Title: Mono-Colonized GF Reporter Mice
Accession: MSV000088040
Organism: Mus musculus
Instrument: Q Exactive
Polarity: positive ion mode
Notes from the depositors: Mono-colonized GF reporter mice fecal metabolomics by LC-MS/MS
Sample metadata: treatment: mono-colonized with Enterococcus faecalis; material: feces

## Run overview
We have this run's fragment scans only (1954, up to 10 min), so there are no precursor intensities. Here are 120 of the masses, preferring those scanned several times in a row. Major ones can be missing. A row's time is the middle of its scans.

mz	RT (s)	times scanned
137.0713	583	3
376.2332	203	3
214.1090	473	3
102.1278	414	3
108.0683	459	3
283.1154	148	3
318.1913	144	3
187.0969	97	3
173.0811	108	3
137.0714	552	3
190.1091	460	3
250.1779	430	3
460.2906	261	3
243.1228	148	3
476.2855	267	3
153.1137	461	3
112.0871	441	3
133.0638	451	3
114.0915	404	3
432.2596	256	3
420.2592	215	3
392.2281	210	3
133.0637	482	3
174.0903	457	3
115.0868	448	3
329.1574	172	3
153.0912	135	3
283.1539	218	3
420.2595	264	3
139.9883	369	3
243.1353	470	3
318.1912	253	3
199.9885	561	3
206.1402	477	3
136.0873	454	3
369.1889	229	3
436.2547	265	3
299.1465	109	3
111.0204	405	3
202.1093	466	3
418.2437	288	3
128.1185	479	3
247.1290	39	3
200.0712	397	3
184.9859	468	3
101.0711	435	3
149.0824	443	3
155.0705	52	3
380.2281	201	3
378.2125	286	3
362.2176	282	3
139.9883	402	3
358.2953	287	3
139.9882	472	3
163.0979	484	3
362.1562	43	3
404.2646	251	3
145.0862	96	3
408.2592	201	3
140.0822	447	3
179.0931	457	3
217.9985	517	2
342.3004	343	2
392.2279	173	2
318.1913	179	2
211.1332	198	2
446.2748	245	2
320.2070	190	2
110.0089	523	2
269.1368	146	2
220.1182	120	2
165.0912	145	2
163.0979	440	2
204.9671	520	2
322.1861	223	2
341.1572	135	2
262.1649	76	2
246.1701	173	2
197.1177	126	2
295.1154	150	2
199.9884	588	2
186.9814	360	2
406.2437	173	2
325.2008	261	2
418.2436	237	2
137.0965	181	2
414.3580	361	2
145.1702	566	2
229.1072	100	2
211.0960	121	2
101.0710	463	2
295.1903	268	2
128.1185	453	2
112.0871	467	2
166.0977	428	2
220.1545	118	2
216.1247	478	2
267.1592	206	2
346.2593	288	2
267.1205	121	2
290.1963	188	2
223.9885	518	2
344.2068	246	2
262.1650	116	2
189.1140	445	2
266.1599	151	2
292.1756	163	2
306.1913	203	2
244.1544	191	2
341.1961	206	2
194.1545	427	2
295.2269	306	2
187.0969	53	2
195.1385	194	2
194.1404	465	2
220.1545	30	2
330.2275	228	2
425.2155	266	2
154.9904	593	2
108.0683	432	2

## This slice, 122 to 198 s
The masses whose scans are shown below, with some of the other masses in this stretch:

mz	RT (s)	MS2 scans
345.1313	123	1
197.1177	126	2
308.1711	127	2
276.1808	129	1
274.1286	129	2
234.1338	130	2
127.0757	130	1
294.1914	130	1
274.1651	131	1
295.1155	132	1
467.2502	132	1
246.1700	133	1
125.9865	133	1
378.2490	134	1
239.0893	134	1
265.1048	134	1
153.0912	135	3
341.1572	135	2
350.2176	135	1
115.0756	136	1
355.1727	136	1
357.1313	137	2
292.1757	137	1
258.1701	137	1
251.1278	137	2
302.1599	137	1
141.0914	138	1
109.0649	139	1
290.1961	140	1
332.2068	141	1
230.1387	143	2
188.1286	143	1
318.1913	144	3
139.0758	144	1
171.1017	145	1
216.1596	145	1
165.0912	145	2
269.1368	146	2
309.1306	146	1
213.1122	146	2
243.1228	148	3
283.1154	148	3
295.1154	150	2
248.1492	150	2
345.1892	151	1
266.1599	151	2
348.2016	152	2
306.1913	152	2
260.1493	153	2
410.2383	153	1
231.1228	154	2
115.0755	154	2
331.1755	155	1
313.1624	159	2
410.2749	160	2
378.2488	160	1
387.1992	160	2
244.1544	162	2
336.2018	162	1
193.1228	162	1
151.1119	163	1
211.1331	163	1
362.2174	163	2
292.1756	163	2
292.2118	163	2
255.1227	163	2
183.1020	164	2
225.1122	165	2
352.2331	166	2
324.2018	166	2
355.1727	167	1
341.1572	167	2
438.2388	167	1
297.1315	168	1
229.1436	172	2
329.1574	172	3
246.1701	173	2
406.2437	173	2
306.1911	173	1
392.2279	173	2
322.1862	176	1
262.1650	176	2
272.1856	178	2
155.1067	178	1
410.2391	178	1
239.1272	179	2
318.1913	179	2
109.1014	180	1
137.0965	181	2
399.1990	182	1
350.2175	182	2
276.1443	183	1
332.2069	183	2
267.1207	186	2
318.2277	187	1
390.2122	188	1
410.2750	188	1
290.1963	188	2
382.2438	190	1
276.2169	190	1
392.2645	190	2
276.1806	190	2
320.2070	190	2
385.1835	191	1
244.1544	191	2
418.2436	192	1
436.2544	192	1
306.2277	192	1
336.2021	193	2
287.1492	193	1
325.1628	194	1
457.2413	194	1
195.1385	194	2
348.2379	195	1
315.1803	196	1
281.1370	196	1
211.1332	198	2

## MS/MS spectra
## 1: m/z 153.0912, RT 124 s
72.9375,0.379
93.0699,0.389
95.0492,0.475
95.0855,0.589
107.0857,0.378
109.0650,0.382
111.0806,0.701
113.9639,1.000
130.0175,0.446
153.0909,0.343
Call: Likely formula C9H12O2 ([M+H]+, ion C9H13O2+).
Structure candidates for C9H12O2 [M+H]+, most likely first: 0.08 2-Propenyl 2,4-hexadienoate, C=CCOC(=O)C=CC=CC; 0.03 4-(5-methyl-2-furanyl)-2-butanone, CC(=O)CCc1ccc(C)o1; 0.89 other

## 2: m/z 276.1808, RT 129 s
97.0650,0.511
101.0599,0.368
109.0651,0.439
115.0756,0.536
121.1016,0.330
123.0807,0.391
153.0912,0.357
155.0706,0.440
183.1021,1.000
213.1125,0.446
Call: Tentative composition C13H26NO5+.

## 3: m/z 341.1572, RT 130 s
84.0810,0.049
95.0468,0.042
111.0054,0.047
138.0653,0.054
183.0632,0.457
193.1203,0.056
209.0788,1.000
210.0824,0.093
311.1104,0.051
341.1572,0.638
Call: Likely formula C15H26O7 ([M+Na]+, ion C15H26NaO7+).

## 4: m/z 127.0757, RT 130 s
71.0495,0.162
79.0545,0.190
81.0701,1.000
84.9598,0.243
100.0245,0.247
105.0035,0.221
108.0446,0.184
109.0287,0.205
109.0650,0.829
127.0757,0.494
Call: Likely formula C7H10O2 ([M+H]+, ion C7H11O2+).

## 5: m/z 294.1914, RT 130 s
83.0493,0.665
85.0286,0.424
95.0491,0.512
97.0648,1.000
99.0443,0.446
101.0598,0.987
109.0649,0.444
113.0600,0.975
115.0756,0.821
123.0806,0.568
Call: Tentative composition C13H28NO6+.

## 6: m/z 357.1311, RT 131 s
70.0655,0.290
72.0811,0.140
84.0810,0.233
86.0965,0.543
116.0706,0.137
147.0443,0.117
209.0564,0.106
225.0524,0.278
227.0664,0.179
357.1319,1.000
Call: Appears at about the same time as scan 3, and together they fit one molecule, C15H26O7, as [M+Na]+ there and [M+K]+ here. Going by this scan only: Low-mass fragments fit 116.0706 C5H10NO2+, 86.0965 C5H12N+, 84.0810 C5H10N+, 72.0811 C4H10N+, 70.0655 C4H8N+. Possible markers: 86.0965 (leucine or isoleucine immonium), 84.0810 (lysine or pipecolate immonium), 70.0655 (proline immonium).

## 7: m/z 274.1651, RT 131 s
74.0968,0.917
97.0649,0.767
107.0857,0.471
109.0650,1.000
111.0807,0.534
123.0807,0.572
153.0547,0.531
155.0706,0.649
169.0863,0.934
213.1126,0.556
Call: Tentative composition C13H24NO5+.

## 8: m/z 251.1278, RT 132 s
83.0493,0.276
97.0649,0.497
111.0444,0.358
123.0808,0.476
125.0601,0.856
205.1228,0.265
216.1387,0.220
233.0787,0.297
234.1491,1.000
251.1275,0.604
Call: Losses from the precursor: CH2O2 to 205.1228. Low-mass fragments fit 125.0601 C7H9O2+, 111.0444 C6H7O2+, 83.0493 C5H7O+.

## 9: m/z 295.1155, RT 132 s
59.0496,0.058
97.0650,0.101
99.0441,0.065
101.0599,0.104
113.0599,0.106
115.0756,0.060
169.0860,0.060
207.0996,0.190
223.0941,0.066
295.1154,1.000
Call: Low-mass fragments fit 115.0756 C6H11O2+, 113.0599 C6H9O2+, 101.0599 C5H9O2+, 97.0650 C6H9O+, 59.0496 C3H7O+.

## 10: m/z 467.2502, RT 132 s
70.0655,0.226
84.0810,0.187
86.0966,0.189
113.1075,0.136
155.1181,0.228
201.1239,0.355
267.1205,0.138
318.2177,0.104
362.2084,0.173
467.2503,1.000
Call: Tentative composition C22H35N4O7+. A better scan would help confirm this.

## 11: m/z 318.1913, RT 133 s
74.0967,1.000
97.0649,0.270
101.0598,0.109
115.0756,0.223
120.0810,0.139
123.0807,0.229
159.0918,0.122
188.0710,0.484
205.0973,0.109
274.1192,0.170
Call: Ion formula C15H28NO6+; adduct and structure open. A better scan would help confirm this.

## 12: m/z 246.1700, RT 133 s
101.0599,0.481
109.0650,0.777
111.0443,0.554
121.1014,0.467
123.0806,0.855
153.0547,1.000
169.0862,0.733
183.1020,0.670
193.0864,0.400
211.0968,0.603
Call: Likely formula C12H20O4 ([M+NH4]+, ion C12H24NO4+).

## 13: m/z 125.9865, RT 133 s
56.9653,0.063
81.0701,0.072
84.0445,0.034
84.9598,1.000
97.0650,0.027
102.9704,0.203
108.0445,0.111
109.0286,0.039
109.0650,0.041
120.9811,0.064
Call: Probably not a sample metabolite as such: calcium adduct ion, CaC3H4NO2+.

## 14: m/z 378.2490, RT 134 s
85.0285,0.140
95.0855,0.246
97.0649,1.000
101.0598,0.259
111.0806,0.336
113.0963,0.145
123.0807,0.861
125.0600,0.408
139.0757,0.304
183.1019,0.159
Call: Likely formula C18H32O7 ([M+NH4]+, ion C18H36NO7+).
Structure candidates for C18H32O7 [M+NH4]+, most likely first: 0.05 CC1(C)OCC(C2OC(C)(C)OC2CC2OOC(C)(C)C(C)(C)O2)O1; 0.05 CC1(C)OCC(C2OC(C)(C)OC2C2OC(C)(C)OC2CCCO)O1; 0.90 other

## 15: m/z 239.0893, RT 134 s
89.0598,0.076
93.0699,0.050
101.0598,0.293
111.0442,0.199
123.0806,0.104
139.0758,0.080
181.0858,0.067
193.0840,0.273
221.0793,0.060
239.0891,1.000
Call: Tentative composition C10H16NaO5+. A better scan would help confirm this.

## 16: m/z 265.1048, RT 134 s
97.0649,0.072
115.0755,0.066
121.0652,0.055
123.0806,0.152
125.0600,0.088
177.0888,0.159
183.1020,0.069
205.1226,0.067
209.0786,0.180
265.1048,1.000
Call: Tentative composition C12H18NaO5+.

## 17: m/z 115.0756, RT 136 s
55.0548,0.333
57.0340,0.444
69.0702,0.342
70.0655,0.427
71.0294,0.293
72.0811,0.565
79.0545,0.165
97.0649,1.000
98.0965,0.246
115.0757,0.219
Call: Losses from the precursor: H2O to 97.0649, 2 H2O to 79.0545, CH2O2 to 69.0702, C2H4O2 to 55.0548. Low-mass fragments fit 97.0649 C6H9O+, 70.0655 C4H8N+, 69.0702 C5H9+, 57.0340 C3H5O+, 55.0548 C4H7+. Possible markers: 70.0655 (proline immonium).

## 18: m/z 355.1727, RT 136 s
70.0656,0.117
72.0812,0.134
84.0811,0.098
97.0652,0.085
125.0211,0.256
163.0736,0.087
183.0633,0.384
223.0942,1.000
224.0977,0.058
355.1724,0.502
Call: Low-mass fragments fit 97.0652 C6H9O+, 84.0811 C5H10N+, 72.0812 C4H10N+, 70.0656 C4H8N+.

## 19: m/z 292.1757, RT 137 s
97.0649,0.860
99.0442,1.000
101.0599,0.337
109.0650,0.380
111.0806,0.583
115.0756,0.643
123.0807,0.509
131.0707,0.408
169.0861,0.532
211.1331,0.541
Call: Tentative composition C13H26NO6+.

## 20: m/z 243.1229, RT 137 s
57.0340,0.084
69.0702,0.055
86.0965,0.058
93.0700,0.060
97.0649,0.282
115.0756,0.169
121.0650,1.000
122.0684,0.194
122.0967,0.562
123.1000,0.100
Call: Likely formula C12H18O5 ([M+H]+, ion C12H19O5+).

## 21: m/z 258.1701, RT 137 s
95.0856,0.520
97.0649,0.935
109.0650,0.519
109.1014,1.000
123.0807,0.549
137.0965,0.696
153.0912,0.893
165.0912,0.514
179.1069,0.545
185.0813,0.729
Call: Likely formula C13H20O4 ([M+NH4]+, ion C13H24NO4+).

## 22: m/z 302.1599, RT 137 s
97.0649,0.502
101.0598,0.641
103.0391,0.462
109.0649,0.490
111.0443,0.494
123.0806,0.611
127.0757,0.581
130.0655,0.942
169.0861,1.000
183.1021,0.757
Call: Tentative composition C14H24NO6+.

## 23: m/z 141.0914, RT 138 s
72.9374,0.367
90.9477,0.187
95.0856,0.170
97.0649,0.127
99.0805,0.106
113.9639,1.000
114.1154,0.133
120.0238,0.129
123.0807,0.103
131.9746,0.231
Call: Ion formula C8H13O2+; adduct and structure open. A better scan would help confirm this. Much of the strong signal is not assigned to this ion.

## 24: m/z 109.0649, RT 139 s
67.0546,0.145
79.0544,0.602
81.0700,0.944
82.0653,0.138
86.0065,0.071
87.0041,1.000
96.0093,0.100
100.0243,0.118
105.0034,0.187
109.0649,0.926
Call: Ion formula C7H9O+; adduct and structure open. A better scan would help confirm this.
Structure candidates for C7H8O [M+H]+, most likely first: 0.06 Benzyl alcohol, OCc1ccccc1; 0.04 2-propenylfuran, CC=Cc1ccco1; 0.90 other

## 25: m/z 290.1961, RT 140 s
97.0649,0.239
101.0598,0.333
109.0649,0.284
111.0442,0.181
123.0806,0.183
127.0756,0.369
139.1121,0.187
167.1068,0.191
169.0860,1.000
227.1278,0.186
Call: Tentative composition C14H28NO5+.

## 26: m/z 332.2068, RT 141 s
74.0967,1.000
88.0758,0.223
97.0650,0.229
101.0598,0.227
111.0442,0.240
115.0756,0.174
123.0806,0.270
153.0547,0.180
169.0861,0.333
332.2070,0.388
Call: Tentative composition C16H30NO6+. A better scan would help confirm this.

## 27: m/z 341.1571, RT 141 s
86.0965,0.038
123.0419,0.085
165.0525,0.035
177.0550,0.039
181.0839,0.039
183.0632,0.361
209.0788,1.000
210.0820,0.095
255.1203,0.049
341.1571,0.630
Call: Likely formula C15H26O7 ([M+Na]+, ion C15H26NaO7+).

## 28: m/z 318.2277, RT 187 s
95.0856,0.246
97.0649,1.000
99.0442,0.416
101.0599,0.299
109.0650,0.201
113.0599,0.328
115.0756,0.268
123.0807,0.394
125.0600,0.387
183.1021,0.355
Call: Likely formula C16H28O5 ([M+NH4]+, ion C16H32NO5+).

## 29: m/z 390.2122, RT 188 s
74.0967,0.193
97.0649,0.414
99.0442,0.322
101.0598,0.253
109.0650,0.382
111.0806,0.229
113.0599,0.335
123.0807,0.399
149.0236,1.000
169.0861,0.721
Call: Likely formula C18H28O8 ([M+NH4]+, ion C18H32NO8+).

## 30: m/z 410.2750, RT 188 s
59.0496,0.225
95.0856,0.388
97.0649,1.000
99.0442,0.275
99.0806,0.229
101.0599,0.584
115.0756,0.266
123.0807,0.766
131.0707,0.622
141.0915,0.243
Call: Likely formula C19H36O8 ([M+NH4]+, ion C19H40NO8+).

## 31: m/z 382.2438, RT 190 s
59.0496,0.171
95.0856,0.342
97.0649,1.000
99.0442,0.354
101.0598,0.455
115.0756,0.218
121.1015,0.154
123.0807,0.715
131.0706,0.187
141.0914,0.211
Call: Likely formula C17H32O8 ([M+NH4]+, ion C17H36NO8+).

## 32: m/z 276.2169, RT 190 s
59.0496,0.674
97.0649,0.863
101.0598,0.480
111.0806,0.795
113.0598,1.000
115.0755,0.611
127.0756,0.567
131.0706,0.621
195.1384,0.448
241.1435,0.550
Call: Likely formula C14H26O4 ([M+NH4]+, ion C14H30NO4+). A better scan would help confirm this.

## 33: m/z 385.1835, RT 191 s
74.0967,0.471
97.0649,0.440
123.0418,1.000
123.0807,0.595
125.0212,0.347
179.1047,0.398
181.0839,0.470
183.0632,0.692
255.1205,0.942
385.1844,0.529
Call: Likely formula C17H30O8 ([M+Na]+, ion C17H30NaO8+).

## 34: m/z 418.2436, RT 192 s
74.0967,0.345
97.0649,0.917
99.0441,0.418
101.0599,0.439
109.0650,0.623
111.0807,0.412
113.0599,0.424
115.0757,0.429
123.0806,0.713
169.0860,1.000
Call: Tentative composition C20H36NO8+.

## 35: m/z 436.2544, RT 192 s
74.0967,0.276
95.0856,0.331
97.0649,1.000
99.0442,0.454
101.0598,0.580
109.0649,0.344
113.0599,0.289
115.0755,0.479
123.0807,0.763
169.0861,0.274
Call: Tentative composition C20H38NO9+.

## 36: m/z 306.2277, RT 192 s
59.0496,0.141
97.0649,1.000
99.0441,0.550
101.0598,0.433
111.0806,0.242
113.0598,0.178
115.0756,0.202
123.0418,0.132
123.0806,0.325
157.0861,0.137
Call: Likely formula C15H28O5 ([M+NH4]+, ion C15H32NO5+).

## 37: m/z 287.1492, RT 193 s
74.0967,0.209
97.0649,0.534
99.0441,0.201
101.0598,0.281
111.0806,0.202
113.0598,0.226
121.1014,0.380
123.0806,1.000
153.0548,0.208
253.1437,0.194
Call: Likely formula C14H22O6 ([M+H]+, ion C14H23O6+).
Structure candidates for C14H22O6 [M+H]+, most likely first: 0.10 CC1(C)OC2CC3(C)OC(=O)OCC3OC2(C)CC1O; 0.06 Botcinin H, CC(=O)OC1C(C)C(=O)OC2C(C)C(O)C(C)OC12C; 0.84 other

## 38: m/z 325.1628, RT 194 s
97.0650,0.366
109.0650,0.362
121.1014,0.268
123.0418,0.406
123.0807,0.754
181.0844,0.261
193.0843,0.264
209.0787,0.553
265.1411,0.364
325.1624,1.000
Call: Tentative composition C15H26NaO6+. A better scan would help confirm this.

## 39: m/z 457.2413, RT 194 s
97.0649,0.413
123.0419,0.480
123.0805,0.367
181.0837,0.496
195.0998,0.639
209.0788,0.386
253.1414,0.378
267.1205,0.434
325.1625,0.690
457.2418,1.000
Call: Likely formula C21H38O9 ([M+Na]+, ion C21H38NaO9+).
Structure candidates for C21H38O9 [M+Na]+, most likely first: 0.14 C(COCC(COCCCOCC1CO1)OCCCOCC1CO1)COCC1CO1; 0.86 other

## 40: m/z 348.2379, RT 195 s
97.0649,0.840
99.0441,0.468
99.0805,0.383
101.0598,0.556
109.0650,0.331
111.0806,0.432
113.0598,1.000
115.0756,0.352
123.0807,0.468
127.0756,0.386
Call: Likely formula C17H30O6 ([M+NH4]+, ion C17H34NO6+). A better scan would help confirm this.

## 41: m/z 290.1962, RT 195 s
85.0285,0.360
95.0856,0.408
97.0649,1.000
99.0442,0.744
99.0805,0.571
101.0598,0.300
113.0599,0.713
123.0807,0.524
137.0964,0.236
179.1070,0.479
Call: Likely formula C14H24O5 ([M+NH4]+, ion C14H28NO5+).

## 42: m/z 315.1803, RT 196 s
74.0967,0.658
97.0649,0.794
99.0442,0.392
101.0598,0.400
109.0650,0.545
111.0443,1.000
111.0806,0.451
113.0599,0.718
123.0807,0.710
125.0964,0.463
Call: Tentative composition C16H27O6+.

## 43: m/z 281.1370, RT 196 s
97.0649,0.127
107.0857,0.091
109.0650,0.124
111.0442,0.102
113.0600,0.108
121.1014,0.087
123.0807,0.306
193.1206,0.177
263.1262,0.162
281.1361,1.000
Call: Tentative composition C13H22NaO5+. A better scan would help confirm this.

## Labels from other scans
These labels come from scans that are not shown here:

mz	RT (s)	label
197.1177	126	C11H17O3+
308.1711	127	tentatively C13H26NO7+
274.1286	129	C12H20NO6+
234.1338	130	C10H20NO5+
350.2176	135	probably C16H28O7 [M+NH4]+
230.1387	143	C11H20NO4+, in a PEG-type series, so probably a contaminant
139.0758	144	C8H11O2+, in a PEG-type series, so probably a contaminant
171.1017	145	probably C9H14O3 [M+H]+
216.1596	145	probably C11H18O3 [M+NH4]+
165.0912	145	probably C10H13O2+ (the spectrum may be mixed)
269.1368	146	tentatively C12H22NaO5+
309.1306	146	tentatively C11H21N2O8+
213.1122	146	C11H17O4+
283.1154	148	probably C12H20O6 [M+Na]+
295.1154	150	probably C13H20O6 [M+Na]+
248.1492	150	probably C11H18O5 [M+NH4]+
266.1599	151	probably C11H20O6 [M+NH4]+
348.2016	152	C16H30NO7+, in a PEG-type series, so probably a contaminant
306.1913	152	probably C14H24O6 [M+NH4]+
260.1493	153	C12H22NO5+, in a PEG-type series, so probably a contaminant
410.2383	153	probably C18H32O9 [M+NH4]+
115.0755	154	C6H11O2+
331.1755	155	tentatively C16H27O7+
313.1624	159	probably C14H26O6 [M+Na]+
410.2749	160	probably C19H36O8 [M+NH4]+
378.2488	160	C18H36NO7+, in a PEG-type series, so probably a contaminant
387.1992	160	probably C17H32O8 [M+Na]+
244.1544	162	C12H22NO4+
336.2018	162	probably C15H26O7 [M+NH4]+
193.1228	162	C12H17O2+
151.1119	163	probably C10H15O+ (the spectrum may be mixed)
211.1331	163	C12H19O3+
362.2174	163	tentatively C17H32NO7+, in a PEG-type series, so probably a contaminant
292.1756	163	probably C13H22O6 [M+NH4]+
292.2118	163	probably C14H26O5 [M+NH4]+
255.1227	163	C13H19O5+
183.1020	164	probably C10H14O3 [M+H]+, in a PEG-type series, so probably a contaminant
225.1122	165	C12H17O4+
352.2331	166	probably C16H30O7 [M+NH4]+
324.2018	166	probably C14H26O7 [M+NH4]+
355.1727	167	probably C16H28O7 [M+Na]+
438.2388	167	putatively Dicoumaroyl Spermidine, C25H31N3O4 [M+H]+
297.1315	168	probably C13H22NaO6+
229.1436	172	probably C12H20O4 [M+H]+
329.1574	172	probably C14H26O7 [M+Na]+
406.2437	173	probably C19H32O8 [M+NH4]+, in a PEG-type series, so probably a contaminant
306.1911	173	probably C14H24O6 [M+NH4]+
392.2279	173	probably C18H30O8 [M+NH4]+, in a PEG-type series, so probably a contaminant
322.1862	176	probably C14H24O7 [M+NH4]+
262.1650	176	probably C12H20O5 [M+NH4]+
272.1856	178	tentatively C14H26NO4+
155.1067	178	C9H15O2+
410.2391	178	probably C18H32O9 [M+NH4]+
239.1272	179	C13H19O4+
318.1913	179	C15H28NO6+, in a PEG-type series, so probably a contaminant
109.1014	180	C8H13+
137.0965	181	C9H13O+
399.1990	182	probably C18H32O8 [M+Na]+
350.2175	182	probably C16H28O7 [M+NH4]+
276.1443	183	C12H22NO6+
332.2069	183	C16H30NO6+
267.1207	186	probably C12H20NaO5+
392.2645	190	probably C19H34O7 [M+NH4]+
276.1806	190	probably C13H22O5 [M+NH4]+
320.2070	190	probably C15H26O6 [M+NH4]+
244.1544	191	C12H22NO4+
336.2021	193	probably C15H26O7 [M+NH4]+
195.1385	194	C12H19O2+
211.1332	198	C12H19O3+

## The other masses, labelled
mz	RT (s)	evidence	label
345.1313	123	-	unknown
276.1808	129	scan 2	tentatively C13H26NO5+
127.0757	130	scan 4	probably C7H10O2 [M+H]+
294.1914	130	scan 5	tentatively C13H28NO6+
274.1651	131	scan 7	tentatively C13H24NO5+, in a PEG-type series, so probably a contaminant
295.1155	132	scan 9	unknown
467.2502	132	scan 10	tentatively C22H35N4O7+
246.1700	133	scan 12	probably C12H20O4 [M+NH4]+, in a PEG-type series, so probably a contaminant
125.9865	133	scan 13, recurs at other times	probably a calcium adduct ion (perhaps background, or a peak's tail)
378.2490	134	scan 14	probably C18H32O7 [M+NH4]+, in a PEG-type series, so probably a contaminant
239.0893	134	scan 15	tentatively C10H16NaO5+
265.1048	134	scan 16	tentatively C12H18NaO5+
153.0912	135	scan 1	probably C9H12O2 [M+H]+
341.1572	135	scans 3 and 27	probably C15H26O7 [M+Na]+
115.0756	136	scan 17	unknown
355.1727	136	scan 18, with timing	probably [M+Na]+ of the molecule that gives 350.2176 (C16H28O7)
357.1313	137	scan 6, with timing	probably [M+K]+ of the molecule that gives 341.1572 (C15H26O7)
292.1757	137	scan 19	tentatively C13H26NO6+
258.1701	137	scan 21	probably C13H20O4 [M+NH4]+
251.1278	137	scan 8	unknown
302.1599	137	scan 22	tentatively C14H24NO6+
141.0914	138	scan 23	probably C8H13O2+ (the spectrum may be mixed)
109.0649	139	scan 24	probably C7H9O+
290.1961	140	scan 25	tentatively C14H28NO5+, in a PEG-type series, so probably a contaminant
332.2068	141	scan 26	tentatively C16H30NO6+
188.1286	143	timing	probably [M+NH4]+ of the molecule that gives 171.1017 (C9H14O3)
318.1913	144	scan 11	probably C15H28NO6+, in a PEG-type series, so probably a contaminant
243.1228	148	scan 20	probably C12H18O5 [M+H]+
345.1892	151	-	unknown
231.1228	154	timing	probably [M+H-H2O]+ of the molecule that gives 266.1599 (C11H20O6)
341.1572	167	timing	probably [M+Na]+ of the molecule that gives 336.2018 (C15H26O7)
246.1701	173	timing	probably [M+NH4]+ of the molecule that gives 229.1436 (C12H20O4)
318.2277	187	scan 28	probably C16H28O5 [M+NH4]+
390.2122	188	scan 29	probably C18H28O8 [M+NH4]+
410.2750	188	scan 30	probably C19H36O8 [M+NH4]+
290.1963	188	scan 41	probably C14H24O5 [M+NH4]+
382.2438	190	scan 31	probably C17H32O8 [M+NH4]+
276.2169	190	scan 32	probably C14H26O4 [M+NH4]+
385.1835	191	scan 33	probably C17H30O8 [M+Na]+
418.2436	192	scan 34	tentatively C20H36NO8+
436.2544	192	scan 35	tentatively C20H38NO9+, in a PEG-type series, so probably a contaminant
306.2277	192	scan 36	probably C15H28O5 [M+NH4]+
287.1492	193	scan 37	probably C14H22O6 [M+H]+
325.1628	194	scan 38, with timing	probably [M+Na]+ of the molecule that gives 320.2070 (C15H26O6)
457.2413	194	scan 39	probably C21H38O9 [M+Na]+
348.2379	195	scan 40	probably C17H30O6 [M+NH4]+
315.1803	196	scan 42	tentatively C16H27O6+, in a PEG-type series, so probably a contaminant
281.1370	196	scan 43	tentatively C13H22NaO5+

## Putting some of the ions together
- At 135 s, 2 masses probably come from one molecule, C15H26O7: 341.1572 [M+Na]+ and 357.1313 [M+K]+.
- At 135 s, 2 masses probably come from one molecule, C16H28O7: 350.2176 [M+NH4]+ and 355.1727 [M+Na]+.
- At 145 s, 2 masses probably come from one molecule, C9H14O3: 171.1017 [M+H]+ and 188.1286 [M+NH4]+.
- At 151 s, 2 masses probably come from one molecule, C11H20O6: 266.1599 [M+NH4]+ and 231.1228 [M+H-H2O]+.
- At 162 s, 2 masses probably come from one molecule, C15H26O7: 336.2018 [M+NH4]+ and 341.1572 [M+Na]+.
- At 172 s, 2 masses probably come from one molecule, C12H20O4: 229.1436 [M+H]+ and 246.1701 [M+NH4]+.
- At 190 s, 2 masses probably come from one molecule, C15H26O6: 320.2070 [M+NH4]+ and 325.1628 [M+Na]+.